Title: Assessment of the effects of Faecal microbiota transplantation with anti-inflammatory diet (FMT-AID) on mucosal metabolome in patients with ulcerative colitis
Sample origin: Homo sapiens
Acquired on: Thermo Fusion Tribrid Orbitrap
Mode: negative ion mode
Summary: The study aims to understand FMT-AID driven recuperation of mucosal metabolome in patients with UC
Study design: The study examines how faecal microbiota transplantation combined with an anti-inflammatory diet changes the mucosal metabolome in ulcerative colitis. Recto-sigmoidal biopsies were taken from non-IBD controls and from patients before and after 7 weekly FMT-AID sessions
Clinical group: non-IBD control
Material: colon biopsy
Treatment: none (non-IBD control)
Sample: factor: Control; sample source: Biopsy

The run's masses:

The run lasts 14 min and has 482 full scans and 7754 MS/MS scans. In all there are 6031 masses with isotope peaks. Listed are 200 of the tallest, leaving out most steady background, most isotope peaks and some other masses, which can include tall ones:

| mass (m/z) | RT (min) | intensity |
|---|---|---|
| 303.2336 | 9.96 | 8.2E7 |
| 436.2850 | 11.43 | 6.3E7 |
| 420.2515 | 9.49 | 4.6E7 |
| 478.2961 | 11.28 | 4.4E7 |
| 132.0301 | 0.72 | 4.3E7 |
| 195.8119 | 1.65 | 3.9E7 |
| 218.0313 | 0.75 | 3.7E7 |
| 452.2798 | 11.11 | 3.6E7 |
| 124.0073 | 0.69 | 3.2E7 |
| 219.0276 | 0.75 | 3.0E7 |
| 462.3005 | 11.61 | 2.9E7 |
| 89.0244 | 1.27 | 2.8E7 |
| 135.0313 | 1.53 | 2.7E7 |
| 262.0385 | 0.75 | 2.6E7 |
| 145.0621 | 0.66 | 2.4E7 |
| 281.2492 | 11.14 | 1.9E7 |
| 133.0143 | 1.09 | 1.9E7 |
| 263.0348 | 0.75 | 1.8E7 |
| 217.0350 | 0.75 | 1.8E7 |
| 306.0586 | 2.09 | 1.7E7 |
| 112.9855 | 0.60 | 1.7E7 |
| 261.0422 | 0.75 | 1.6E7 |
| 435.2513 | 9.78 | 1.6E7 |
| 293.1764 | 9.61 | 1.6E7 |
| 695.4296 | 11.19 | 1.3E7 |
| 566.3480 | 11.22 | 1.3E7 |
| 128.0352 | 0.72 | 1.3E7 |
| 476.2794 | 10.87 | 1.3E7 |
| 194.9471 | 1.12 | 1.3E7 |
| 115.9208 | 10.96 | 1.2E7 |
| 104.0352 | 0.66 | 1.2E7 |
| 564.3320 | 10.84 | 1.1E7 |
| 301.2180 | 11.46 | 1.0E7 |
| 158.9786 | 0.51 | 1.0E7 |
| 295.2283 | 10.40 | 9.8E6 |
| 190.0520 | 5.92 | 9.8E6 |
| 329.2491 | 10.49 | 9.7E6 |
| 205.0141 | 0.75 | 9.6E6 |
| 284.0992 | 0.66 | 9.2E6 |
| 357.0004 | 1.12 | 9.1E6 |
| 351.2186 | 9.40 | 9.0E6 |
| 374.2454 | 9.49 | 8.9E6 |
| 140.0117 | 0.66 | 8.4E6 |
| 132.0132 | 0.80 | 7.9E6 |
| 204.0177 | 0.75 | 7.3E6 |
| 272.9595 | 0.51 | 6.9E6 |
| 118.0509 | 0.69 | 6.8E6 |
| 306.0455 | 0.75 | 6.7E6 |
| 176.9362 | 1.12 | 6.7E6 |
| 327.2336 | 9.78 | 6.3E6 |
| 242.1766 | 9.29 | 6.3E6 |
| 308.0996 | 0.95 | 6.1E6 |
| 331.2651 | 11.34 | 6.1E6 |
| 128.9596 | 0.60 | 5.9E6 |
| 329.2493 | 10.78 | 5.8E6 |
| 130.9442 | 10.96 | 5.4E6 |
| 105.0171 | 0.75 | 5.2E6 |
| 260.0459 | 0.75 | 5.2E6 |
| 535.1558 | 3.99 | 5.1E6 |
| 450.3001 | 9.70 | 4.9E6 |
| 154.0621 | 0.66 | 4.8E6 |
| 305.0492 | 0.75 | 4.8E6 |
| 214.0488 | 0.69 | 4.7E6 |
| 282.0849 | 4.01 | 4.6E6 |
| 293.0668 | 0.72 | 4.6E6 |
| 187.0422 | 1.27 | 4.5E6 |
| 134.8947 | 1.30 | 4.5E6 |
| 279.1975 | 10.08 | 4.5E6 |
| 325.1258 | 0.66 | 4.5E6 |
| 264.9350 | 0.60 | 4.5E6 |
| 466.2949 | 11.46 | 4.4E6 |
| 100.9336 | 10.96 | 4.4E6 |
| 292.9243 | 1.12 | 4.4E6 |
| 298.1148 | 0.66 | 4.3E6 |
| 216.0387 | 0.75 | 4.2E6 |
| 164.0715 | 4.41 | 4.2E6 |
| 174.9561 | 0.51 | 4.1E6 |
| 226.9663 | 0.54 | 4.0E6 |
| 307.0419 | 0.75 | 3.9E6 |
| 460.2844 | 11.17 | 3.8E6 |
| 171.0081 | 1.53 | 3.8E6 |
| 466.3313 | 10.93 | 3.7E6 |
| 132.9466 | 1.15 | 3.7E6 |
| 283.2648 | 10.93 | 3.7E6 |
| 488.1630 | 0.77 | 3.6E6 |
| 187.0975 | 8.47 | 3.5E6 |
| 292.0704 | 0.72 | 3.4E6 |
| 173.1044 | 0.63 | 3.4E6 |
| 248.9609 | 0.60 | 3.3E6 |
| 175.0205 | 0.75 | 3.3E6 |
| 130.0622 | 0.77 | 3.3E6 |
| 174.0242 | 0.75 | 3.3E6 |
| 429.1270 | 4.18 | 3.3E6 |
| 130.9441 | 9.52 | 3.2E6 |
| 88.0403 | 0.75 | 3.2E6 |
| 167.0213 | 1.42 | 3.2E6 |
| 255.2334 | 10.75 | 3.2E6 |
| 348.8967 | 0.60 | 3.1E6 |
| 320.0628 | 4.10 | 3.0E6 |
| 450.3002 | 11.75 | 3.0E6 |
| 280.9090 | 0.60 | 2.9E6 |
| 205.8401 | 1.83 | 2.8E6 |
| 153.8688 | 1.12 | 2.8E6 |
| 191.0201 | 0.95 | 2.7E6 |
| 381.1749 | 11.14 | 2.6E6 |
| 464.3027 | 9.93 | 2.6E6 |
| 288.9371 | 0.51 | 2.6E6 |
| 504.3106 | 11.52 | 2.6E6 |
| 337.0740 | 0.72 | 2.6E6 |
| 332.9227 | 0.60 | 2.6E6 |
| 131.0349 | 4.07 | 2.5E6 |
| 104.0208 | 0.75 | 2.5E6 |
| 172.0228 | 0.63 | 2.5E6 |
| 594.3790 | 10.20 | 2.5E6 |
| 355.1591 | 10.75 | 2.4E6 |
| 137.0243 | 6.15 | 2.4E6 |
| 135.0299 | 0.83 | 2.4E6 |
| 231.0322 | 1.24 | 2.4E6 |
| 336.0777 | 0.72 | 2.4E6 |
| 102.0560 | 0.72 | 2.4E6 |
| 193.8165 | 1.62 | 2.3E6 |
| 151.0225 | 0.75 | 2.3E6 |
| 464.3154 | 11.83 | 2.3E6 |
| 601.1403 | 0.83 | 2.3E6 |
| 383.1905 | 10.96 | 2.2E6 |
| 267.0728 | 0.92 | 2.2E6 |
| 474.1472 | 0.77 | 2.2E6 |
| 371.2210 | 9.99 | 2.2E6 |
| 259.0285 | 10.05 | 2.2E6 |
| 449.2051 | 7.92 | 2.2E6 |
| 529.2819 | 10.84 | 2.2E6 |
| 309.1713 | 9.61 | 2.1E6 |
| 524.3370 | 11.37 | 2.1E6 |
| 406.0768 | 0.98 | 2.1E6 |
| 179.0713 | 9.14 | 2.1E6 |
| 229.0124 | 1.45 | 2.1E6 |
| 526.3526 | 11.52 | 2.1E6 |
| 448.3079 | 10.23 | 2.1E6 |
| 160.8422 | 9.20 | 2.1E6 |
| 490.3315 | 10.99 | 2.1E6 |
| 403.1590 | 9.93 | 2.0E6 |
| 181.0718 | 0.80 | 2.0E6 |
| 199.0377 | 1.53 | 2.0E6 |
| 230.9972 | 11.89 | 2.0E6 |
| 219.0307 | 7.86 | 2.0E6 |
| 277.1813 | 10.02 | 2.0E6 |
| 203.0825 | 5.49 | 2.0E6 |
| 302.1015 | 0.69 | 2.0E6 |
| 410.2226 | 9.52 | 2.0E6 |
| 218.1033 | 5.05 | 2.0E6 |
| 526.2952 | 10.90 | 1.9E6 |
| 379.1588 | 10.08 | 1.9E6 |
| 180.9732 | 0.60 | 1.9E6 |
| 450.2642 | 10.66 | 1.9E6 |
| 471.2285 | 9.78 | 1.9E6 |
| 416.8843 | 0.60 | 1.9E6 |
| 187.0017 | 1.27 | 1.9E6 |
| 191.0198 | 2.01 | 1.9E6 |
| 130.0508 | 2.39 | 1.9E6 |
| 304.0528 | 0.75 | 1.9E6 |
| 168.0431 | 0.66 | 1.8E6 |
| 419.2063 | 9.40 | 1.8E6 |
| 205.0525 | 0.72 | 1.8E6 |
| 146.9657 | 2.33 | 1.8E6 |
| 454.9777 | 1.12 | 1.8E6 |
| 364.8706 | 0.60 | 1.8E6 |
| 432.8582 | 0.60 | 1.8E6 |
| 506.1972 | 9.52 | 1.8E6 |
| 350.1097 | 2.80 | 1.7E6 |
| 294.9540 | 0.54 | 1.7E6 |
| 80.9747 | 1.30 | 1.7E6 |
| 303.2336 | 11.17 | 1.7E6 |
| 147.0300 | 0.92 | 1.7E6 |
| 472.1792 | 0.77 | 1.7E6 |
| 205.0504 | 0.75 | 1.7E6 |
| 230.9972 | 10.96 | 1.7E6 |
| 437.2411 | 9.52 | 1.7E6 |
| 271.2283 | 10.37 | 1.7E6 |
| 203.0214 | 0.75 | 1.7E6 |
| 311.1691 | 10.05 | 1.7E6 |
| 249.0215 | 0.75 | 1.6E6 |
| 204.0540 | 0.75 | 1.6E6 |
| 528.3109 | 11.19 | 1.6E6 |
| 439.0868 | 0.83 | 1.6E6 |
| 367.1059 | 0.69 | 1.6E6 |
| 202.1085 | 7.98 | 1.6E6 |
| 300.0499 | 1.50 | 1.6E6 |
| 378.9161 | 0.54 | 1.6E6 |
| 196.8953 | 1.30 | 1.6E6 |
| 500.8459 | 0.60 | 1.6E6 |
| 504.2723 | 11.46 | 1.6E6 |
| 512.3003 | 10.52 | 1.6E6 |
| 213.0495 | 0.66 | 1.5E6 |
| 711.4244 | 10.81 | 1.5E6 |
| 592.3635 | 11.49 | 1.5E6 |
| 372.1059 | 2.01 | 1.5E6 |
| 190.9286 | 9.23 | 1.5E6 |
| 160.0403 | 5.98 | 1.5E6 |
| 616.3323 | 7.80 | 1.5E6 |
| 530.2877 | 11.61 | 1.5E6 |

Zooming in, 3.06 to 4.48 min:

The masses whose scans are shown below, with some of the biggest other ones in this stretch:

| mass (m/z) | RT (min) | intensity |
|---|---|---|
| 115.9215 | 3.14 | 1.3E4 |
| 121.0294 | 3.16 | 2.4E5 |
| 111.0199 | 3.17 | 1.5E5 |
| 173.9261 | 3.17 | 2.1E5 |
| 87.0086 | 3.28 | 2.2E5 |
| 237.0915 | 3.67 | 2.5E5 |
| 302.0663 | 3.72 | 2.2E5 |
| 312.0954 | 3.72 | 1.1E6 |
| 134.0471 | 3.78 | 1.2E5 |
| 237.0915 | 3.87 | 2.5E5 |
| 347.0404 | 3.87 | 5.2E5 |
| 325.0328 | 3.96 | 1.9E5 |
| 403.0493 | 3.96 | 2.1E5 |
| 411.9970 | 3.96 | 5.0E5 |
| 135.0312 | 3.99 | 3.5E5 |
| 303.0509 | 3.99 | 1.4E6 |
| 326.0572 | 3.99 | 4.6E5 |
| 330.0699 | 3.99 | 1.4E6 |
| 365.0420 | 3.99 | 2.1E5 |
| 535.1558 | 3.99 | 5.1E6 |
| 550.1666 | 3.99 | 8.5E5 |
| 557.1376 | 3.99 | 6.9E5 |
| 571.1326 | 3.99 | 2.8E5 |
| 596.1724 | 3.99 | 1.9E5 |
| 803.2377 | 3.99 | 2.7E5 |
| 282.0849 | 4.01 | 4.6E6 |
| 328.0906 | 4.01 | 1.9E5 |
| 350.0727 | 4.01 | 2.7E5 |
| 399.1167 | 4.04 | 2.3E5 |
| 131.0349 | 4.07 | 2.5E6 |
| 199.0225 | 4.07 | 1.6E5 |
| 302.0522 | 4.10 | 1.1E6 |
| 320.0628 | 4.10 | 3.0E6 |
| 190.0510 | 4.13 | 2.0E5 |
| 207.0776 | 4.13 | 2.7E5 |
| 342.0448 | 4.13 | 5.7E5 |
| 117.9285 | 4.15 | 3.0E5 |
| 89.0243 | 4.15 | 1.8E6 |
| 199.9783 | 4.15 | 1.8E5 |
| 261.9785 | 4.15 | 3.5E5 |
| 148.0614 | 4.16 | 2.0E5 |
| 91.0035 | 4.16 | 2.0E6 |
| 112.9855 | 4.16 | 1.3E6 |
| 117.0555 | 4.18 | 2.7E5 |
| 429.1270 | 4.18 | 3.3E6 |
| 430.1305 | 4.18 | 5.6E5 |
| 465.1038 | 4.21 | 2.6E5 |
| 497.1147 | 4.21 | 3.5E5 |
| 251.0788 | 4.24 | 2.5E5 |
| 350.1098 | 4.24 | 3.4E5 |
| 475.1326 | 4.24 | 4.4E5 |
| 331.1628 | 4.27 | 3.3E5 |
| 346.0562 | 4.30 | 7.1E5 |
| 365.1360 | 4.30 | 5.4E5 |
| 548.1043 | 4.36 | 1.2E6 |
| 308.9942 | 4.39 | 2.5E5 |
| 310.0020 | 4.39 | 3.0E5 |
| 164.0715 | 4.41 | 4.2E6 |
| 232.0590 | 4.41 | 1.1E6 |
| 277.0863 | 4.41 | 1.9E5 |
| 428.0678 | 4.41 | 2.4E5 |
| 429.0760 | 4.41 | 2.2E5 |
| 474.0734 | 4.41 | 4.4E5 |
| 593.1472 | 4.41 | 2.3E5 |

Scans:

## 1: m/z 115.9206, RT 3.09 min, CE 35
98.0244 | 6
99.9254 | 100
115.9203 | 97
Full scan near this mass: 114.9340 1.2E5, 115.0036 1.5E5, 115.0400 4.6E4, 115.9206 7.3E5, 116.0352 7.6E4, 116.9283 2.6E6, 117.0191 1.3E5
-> Reads as inorganic or metal-containing ion. A better scan would help confirm this.

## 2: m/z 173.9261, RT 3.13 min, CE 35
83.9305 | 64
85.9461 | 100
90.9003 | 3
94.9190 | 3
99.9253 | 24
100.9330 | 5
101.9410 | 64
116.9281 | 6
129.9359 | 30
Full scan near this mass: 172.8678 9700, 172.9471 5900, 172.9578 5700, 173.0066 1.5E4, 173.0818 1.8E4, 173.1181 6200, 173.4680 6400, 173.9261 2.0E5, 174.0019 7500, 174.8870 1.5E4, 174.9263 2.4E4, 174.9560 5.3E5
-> Reads as inorganic or metal-containing ion.

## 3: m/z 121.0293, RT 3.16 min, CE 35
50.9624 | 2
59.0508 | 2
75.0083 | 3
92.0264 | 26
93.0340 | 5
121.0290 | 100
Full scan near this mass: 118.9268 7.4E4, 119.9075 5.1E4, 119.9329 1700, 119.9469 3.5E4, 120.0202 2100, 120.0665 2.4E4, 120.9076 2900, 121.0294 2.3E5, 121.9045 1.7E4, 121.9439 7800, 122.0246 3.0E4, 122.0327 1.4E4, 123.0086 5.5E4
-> Tentatively 4-hydroxybenzaldehyde, O=Cc1ccc(O)cc1 or a related isomer (C7H6O2, [M-H]-).
Structure candidates for C7H6O2 [M-H]-, most likely first: 4-hydroxybenzaldehyde, O=Cc1ccc(O)cc1: 49%; 3-Hydroxybenzaldehyde, O=Cc1cccc(O)c1: 18%; 3-(hydroxymethylidene)cyclopenta-1,4-diene-1-carbaldehyde, O=CC1=CC(=CO)C=C1: 4%; other: 29%
Peak formulas, by exact mass: 121.0290 C7H5O2- precursor; 93.0340 C6H5O- loss of CO; 92.0264 C6H4O-•

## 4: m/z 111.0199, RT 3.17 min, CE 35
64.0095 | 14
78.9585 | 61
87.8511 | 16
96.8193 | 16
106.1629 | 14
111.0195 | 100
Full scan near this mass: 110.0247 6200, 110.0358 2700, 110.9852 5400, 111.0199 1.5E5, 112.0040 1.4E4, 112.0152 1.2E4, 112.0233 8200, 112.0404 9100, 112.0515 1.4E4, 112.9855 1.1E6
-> Ion formula probably C4H3N2O2-. A better scan would help confirm this. Some main peaks are unassigned, so the spectrum may be mixed.

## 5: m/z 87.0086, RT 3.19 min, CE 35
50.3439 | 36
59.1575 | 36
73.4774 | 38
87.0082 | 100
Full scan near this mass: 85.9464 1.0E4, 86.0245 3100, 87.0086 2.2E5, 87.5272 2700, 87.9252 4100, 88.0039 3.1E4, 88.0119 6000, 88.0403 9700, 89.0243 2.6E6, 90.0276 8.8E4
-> Ion formula probably C3H3O3-. This ion alone may not settle the call. Some main peaks are unassigned, so the spectrum may be mixed.

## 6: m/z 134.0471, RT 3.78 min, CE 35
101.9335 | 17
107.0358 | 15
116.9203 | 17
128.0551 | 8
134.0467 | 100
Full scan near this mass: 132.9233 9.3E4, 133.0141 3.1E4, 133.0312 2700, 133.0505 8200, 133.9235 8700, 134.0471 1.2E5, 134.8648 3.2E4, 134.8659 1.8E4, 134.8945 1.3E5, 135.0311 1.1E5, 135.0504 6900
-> Ion formula probably C5H4N5-.

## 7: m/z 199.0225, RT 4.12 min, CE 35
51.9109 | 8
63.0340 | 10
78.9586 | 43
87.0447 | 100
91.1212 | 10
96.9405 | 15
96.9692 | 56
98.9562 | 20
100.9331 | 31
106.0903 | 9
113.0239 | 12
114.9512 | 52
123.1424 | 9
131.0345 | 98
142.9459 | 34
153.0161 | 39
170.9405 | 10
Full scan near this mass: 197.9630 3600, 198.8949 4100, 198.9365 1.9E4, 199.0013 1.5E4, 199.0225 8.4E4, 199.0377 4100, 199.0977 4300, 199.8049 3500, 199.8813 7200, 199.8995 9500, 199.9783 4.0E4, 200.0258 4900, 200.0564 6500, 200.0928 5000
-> The ion is C6H8NaO6-. This ion alone may not settle the call. Some main peaks are unassigned, so the spectrum may be mixed.

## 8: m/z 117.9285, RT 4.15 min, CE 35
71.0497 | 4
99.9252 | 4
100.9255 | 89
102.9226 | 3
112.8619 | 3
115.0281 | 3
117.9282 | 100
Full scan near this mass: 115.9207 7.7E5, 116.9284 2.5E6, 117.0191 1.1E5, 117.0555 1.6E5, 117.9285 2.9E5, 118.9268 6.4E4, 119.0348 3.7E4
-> Reads as inorganic or metal-containing ion. A better scan would help confirm this.

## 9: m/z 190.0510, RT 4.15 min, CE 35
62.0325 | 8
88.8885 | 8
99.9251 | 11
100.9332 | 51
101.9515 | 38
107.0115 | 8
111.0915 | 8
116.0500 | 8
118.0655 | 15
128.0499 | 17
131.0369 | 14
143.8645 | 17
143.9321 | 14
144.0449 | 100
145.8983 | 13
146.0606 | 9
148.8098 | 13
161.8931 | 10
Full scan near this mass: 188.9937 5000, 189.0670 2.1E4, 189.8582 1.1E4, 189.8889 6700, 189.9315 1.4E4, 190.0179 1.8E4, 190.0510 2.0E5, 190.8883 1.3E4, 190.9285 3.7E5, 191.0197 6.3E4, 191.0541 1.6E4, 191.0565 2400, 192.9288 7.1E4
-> The ion is C10H8NO3-. Some main peaks are unassigned, so the spectrum may be mixed.

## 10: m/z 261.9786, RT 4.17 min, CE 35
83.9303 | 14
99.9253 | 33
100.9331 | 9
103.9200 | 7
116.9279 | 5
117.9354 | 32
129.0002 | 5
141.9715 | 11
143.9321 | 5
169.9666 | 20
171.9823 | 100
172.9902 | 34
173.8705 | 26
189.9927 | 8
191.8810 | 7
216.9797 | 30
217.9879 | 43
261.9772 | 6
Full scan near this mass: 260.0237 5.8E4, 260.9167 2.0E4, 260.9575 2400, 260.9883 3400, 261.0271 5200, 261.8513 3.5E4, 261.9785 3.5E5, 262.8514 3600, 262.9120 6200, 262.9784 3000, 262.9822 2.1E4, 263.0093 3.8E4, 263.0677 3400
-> Reads as inorganic or metal-containing ion.

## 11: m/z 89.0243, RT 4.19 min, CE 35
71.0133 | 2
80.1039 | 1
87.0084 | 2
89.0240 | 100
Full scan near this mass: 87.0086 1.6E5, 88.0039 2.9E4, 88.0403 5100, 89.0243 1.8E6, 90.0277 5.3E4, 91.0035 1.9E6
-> C3H5O3-; most likely C3H6O3 as [M-H]-. No structure assigned.

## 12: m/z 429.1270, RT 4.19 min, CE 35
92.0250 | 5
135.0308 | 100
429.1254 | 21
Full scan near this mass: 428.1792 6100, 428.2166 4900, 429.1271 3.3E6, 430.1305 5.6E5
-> Tentatively O=c1[nH]cnc2c1ncn2C1OC(CO)C(OC2OC(CO)C(O)C(O)C2O)C1O or a related isomer (C16H22N4O10, [M-H]-).
Structure candidates for C16H22N4O10 [M-H]-, most likely first: O=c1[nH]cnc2c1ncn2C1OC(CO)C(OC2OC(CO)C(O)C(O)C2O)C1O: 14%; other: 86%
Peak formulas, by exact mass: 429.1254 C16H21N4O10- precursor; 135.0308 C5H3N4O-; 92.0250 C4H2N3-

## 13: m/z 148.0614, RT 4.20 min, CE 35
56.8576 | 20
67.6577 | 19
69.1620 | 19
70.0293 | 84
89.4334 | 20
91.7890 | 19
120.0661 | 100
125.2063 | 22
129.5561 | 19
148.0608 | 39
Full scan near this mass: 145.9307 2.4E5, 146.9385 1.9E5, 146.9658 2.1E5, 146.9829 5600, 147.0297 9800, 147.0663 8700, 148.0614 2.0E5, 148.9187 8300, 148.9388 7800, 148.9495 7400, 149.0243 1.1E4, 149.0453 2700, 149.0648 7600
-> Ion formula probably C5H10NO4-.
Structure candidates for C5H11NO4 [M-H]-, most likely first: N-[1,3-dihydroxy-2-(hydroxymethyl)propan-2-yl]formamide, O=CNC(CO)(CO)CO: 19%; N-(2,3,4-trihydroxybutyl)formamide, O=CNCC(O)C(O)CO: 4%; other: 77%
Peak formulas, by exact mass: 148.0608 C5H10NO4- precursor; 120.0661 C4H10NO3- loss of CO; 70.0293 C3H4NO- loss of C2H6O3

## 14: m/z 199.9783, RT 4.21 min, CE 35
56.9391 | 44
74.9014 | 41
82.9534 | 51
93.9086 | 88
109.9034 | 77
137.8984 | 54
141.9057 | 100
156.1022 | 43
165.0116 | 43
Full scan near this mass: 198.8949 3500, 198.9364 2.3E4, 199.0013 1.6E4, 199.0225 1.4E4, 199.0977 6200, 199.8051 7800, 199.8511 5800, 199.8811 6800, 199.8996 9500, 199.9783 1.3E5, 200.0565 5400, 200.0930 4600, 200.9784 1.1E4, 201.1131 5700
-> Reads as inorganic or metal-containing ion.

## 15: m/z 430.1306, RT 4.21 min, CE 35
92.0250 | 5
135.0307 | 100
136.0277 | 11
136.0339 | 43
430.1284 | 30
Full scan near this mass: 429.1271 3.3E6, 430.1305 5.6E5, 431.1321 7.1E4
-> C16H21N4O10-; most likely C16H22N4O10 as [M-H]-. No structure assigned. The selected precursor is its M+1 isotope peak.

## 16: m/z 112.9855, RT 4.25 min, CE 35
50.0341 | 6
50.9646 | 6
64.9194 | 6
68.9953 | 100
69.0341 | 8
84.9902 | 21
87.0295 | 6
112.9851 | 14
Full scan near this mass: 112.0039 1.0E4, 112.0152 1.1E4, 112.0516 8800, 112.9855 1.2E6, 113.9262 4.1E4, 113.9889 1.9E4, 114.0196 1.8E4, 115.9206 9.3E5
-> Likely Trifluoroacetic acid, O=C(O)C(F)(F)F (C2HF3O2, [M-H]-).
Structure candidates for C2HF3O2 [M-H]-, most likely first: Trifluoroacetic acid, O=C(O)C(F)(F)F: 80%; other: 20%
Peak formulas, by exact mass: 112.9851 C2F3O2- precursor; 84.9902 CF3O- loss of CO; 68.9953 CF3- loss of CO2

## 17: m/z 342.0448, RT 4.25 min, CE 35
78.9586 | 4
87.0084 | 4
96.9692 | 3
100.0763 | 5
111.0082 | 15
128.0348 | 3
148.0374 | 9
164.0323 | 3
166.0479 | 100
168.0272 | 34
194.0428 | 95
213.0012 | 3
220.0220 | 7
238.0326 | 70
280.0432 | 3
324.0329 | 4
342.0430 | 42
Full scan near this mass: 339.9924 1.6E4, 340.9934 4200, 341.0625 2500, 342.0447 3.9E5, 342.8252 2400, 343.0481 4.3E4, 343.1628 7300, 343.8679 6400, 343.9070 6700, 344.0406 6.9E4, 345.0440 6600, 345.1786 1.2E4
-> C11H13NNaO10-; most likely C11H15NO10 as [M+Na-2H]-. No structure assigned. This ion alone may not settle the call.
Peak formulas, by exact mass: 342.0430 C11H13NNaO10- precursor; 238.0326 C8H9NNaO6- loss of C3H4O4; 220.0220 C8H7NNaO5- loss of C3H6O5; 194.0428 C7H9NNaO4- loss of C4H4O6; 168.0272 C5H7NNaO4- loss of C6H6O6; 166.0479 C6H9NNaO3- loss of C5H4O7; 148.0374 C6H7NNaO2- loss of C5H6O8; 111.0082 C5H3O3-; 100.0763 C5H10NO-

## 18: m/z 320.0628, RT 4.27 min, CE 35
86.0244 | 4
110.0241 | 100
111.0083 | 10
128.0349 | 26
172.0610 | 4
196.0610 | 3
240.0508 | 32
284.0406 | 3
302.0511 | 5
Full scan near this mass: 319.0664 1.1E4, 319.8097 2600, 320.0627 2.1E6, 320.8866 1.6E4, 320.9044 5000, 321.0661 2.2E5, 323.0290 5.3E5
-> Elutes with scan 17, and together they fit one molecule, C11H15NO10, as [M+Na-2H]- there and [M-H]- here. The ion is then C11H14NO10-.
Structure candidates for C11H15NO10 [M-H]-, most likely first: O=C(O)CCC(NC(=O)CC(O)(CC(=O)O)C(=O)O)C(=O)O: 47%; O=C(O)CCC(NC(=O)C(O)(CC(=O)O)CC(=O)O)C(=O)O: 30%; other: 23%
Peak formulas, by exact mass: 302.0511 C11H12NO9- loss of H2O; 240.0508 C10H10NO6- loss of CH4O4; 172.0610 C7H10NO4- loss of C4H4O6; 128.0349 C5H6NO3- loss of C6H8O7; 111.0083 C5H3O3-; 110.0241 C5H4NO2-; 86.0244 C3H4NO2-

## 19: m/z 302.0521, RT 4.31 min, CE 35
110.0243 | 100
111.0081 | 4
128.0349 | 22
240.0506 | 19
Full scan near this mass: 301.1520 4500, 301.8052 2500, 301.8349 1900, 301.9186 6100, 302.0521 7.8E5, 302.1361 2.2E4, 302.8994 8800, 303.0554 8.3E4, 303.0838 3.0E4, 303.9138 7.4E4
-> C11H12NO9-; most likely C11H13NO9 as [M-H]-. No structure assigned.
Structure candidates for C11H13NO9 [M-H]-, most likely first: O=C(O)CCC(C(=O)O)N1C(=O)CC(O)(CC(=O)O)C1=O: 12%; O=C(O)C=C(CC(=O)NC(CCC(=O)O)C(=O)O)C(=O)O (in silico): 11%; other: 77%
Peak formulas, by exact mass: 240.0506 C10H10NO6- loss of CH2O3; 128.0349 C5H6NO3- loss of C6H6O6; 110.0243 C5H4NO2- loss of C6H8O7

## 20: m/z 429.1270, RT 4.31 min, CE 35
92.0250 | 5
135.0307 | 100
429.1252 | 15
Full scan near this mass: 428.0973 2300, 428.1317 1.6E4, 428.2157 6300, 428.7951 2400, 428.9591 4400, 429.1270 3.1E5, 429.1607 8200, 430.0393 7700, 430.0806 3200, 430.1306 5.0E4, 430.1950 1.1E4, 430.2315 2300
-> Tentatively O=c1[nH]cnc2c1ncn2C1OC(CO)C(OC2OC(CO)C(O)C(O)C2O)C1O or a related isomer (C16H22N4O10, [M-H]-).
Structure candidates for C16H22N4O10 [M-H]-, most likely first: O=c1[nH]cnc2c1ncn2C1OC(CO)C(OC2OC(CO)C(O)C(O)C2O)C1O: 14%; other: 86%
Peak formulas, by exact mass: 429.1252 C16H21N4O10- precursor; 135.0307 C5H3N4O-; 92.0250 C4H2N3-

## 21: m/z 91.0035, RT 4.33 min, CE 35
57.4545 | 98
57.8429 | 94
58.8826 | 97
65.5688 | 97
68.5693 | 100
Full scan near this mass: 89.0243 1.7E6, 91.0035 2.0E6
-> Reads as inorganic or metal-containing ion. A better scan would help confirm this.

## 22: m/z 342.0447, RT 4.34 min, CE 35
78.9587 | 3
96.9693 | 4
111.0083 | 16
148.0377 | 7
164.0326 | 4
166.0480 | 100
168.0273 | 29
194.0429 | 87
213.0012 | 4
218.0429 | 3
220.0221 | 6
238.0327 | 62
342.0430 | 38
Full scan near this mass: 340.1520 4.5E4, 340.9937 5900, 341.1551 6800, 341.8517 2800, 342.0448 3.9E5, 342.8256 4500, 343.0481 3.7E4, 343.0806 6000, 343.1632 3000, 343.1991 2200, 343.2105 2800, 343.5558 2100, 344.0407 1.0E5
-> C11H13NNaO10-; most likely C11H15NO10 as [M+Na-2H]-. No structure assigned. Class: Carboxylic acids and derivatives. This ion alone may not settle the call.
Peak formulas, by exact mass: 342.0430 C11H13NNaO10- precursor; 238.0327 C8H9NNaO6- loss of C3H4O4; 220.0221 C8H7NNaO5- loss of C3H6O5; 194.0429 C7H9NNaO4- loss of C4H4O6; 168.0273 C5H7NNaO4- loss of C6H6O6; 166.0480 C6H9NNaO3- loss of C5H4O7; 164.0326 C6H7NNaO3- loss of C5H6O7; 148.0377 C6H7NNaO2- loss of C5H6O8; 111.0083 C5H3O3-

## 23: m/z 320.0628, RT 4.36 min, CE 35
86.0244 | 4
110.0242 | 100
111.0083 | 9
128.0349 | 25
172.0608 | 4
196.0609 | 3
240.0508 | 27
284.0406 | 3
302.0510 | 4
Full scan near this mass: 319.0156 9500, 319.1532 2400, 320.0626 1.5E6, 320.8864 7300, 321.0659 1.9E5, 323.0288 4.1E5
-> Comes out with scan 17, and together they fit one molecule, C11H15NO10, as [M+Na-2H]- there and [M-H]- here. So this ion is probably C11H14NO10-.
Structure candidates for C11H15NO10 [M-H]-, most likely first: O=C(O)CCC(NC(=O)CC(O)(CC(=O)O)C(=O)O)C(=O)O: 47%; O=C(O)CCC(NC(=O)C(O)(CC(=O)O)CC(=O)O)C(=O)O: 30%; other: 23%
Peak formulas, by exact mass: 302.0510 C11H12NO9- loss of H2O; 240.0508 C10H10NO6- loss of CH4O4; 128.0349 C5H6NO3- loss of C6H8O7; 111.0083 C5H3O3-; 110.0242 C5H4NO2-

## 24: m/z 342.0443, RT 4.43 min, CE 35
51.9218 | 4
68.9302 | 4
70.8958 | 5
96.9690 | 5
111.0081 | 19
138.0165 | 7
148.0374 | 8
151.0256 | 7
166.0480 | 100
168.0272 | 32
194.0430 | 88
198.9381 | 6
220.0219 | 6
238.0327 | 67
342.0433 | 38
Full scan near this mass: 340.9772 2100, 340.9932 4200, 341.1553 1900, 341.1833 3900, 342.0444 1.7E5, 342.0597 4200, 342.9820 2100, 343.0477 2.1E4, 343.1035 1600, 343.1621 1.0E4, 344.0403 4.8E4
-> C11H13NNaO10-; most likely C11H15NO10 as [M+Na-2H]-. No structure assigned. This ion alone may not settle the call.
Peak formulas, by exact mass: 342.0433 C11H13NNaO10- precursor; 238.0327 C8H9NNaO6- loss of C3H4O4; 220.0219 C8H7NNaO5- loss of C3H6O5; 194.0430 C7H9NNaO4- loss of C4H4O6; 168.0272 C5H7NNaO4- loss of C6H6O6; 166.0480 C6H9NNaO3- loss of C5H4O7; 148.0374 C6H7NNaO2- loss of C5H6O8; 138.0165 C4H5NNaO3-; 111.0081 C5H3O3-

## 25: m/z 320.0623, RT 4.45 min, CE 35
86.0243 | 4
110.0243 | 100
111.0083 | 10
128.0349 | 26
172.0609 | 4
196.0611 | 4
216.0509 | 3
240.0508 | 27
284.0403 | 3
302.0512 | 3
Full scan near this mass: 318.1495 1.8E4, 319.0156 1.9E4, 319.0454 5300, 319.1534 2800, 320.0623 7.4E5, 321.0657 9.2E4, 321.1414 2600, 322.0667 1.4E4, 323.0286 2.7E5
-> Appears at about the same time as scan 17, and together they fit one molecule, C11H15NO10, as [M+Na-2H]- there and [M-H]- here. So this ion is probably C11H14NO10-.
Structure candidates for C11H15NO10 [M-H]-, most likely first: O=C(O)CCC(NC(=O)CC(O)(CC(=O)O)C(=O)O)C(=O)O: 47%; O=C(O)CCC(NC(=O)C(O)(CC(=O)O)CC(=O)O)C(=O)O: 30%; other: 23%
Peak formulas, by exact mass: 240.0508 C10H10NO6- loss of CH4O4; 172.0609 C7H10NO4- loss of C4H4O6; 128.0349 C5H6NO3- loss of C6H8O7; 111.0083 C5H3O3-; 110.0243 C5H4NO2-; 86.0243 C3H4NO2-

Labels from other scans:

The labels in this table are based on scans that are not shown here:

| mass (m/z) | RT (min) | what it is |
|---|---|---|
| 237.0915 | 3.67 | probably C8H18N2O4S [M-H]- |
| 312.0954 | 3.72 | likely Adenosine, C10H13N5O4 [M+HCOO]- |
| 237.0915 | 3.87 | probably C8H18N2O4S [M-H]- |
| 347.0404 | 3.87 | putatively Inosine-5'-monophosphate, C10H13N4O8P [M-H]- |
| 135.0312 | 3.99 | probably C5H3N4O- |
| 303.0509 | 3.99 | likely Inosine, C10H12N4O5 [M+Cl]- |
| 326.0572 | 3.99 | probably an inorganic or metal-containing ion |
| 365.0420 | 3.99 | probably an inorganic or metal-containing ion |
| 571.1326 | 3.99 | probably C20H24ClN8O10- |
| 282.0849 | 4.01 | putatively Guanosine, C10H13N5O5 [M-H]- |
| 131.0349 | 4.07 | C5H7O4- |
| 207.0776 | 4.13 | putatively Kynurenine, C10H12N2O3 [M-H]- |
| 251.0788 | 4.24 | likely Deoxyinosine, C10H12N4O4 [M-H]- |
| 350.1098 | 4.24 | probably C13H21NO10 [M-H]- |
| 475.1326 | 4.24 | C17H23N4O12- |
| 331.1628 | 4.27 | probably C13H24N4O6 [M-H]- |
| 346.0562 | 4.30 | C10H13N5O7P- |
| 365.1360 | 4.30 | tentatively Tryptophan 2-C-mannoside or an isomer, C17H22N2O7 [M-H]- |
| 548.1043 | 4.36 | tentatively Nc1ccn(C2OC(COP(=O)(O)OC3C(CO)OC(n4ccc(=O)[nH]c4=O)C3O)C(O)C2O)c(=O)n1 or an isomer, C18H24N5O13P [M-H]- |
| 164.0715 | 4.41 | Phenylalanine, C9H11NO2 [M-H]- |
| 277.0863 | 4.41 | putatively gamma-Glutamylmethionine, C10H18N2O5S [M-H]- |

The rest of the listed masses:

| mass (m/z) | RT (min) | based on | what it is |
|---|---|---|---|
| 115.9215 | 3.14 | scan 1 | probably an inorganic or metal-containing ion |
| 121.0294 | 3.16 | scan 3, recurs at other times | tentatively 4-hydroxybenzaldehyde or an isomer, C7H6O2 [M-H]- (perhaps background, or a peak's tail) |
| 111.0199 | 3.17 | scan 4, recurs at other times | tentatively C4H3N2O2- (the spectrum may be mixed) (perhaps background, or a peak's tail) |
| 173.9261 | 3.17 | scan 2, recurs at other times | probably an inorganic or metal-containing ion (perhaps background, or a peak's tail) |
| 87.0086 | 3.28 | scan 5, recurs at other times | tentatively C3H3O3- (the spectrum may be mixed) (perhaps background, or a peak's tail) |
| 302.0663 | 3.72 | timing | probably [M+Cl]- of the molecule that gives 312.0954 (likely Adenosine) |
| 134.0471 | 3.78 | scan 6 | tentatively C5H4N5- |
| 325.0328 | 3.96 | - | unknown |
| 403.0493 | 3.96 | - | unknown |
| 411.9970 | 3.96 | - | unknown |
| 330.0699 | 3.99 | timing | probably [M+NO3]- of the molecule that gives 303.0509 (likely Inosine) |
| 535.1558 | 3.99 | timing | probably [2M-H]- of the molecule that gives 303.0509 (likely Inosine) |
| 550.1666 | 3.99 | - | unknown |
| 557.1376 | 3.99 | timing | probably [2M+Na-2H]- of the molecule that gives 303.0509 (likely Inosine) |
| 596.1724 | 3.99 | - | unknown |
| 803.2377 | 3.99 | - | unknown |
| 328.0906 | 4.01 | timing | probably [M+HCOO]- of the molecule that gives 282.0849 (putatively Guanosine) |
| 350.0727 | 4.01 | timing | probably [M-H+HCOONa]- of the molecule that gives 282.0849 (putatively Guanosine) |
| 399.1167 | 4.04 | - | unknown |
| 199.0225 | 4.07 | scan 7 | probably C6H8NaO6- (the spectrum may be mixed) |
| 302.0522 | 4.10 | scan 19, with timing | probably [M-H-H2O]- of the molecule that gives 320.0628 (C11H15NO10) |
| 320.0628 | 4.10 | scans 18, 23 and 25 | probably C11H15NO10 [M-H]- |
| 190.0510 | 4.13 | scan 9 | probably C10H8NO3- (the spectrum may be mixed) |
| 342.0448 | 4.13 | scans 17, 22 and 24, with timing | probably [M+Na-2H]- of the molecule that gives 320.0628 (C11H15NO10) |
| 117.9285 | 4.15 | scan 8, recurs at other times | probably an inorganic or metal-containing ion (perhaps background, or a peak's tail) |
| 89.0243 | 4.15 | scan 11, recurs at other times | probably C3H6O3 [M-H]- (perhaps background, or a peak's tail) |
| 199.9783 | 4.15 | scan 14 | probably an inorganic or metal-containing ion |
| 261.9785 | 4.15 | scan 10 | probably an inorganic or metal-containing ion |
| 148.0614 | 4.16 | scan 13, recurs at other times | tentatively C5H10NO4- (perhaps background, or a peak's tail) |
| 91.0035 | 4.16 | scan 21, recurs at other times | probably an inorganic or metal-containing ion (perhaps background, or a peak's tail) |
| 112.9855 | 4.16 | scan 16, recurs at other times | likely Trifluoroacetic acid, C2HF3O2 [M-H]-, usually a lab contaminant (perhaps background, or a peak's tail) |
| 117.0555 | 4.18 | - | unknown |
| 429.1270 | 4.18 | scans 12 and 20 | tentatively O=c1[nH]cnc2c1ncn2C1OC(CO)C(OC2OC(CO)C(O)C(O)C2O)C1O or an isomer, C16H22N4O10 [M-H]- |
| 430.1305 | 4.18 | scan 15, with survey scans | probably an isotope peak of 429.1270 |
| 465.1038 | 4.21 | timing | probably [M+Cl]- of the molecule that gives 429.1270 (C16H22N4O10) |
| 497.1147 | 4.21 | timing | probably [M-H+HCOONa]- of the molecule that gives 429.1270 (C16H22N4O10) |
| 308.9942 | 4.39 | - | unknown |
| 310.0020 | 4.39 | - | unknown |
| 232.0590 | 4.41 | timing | probably [M-H+HCOONa]- of the molecule that gives 164.0715 (Phenylalanine) |
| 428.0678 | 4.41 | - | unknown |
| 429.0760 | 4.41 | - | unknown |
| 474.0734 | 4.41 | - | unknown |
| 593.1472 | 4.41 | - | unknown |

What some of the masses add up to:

- At 3.72 min, 2 masses probably come from one molecule, likely Adenosine (C10H13N5O4): 312.0954 [M+HCOO]- and 302.0663 [M+Cl]-.
- At 3.99 min, 4 masses probably come from one molecule, likely Inosine (C10H12N4O5): 303.0509 [M+Cl]-, 330.0699 [M+NO3]-, 535.1558 [2M-H]- and 557.1376 [2M+Na-2H]-.
- At 4.01 min, 3 masses probably come from one molecule, putatively Guanosine (C10H13N5O5): 282.0849 [M-H]-, 328.0906 [M+HCOO]- and 350.0727 [M-H+HCOONa]-.
- At 4.10 min, 3 masses probably come from one molecule, C11H15NO10: 320.0628 [M-H]-, 342.0448 [M+Na-2H]- and 302.0522 [M-H-H2O]-.
- At 4.18 min, 3 masses probably come from one molecule, tentatively O=c1[nH]cnc2c1ncn2C1OC(CO)C(OC2OC(CO)C(O)C(O)C2O)C1O or an isomer (C16H22N4O10): 429.1270 [M-H]-, 465.1038 [M+Cl]- and 497.1147 [M-H+HCOONa]-.
- At 4.41 min, 2 masses probably come from one molecule, Phenylalanine (C9H11NO2): 164.0715 [M-H]- and 232.0590 [M-H+HCOONa]-.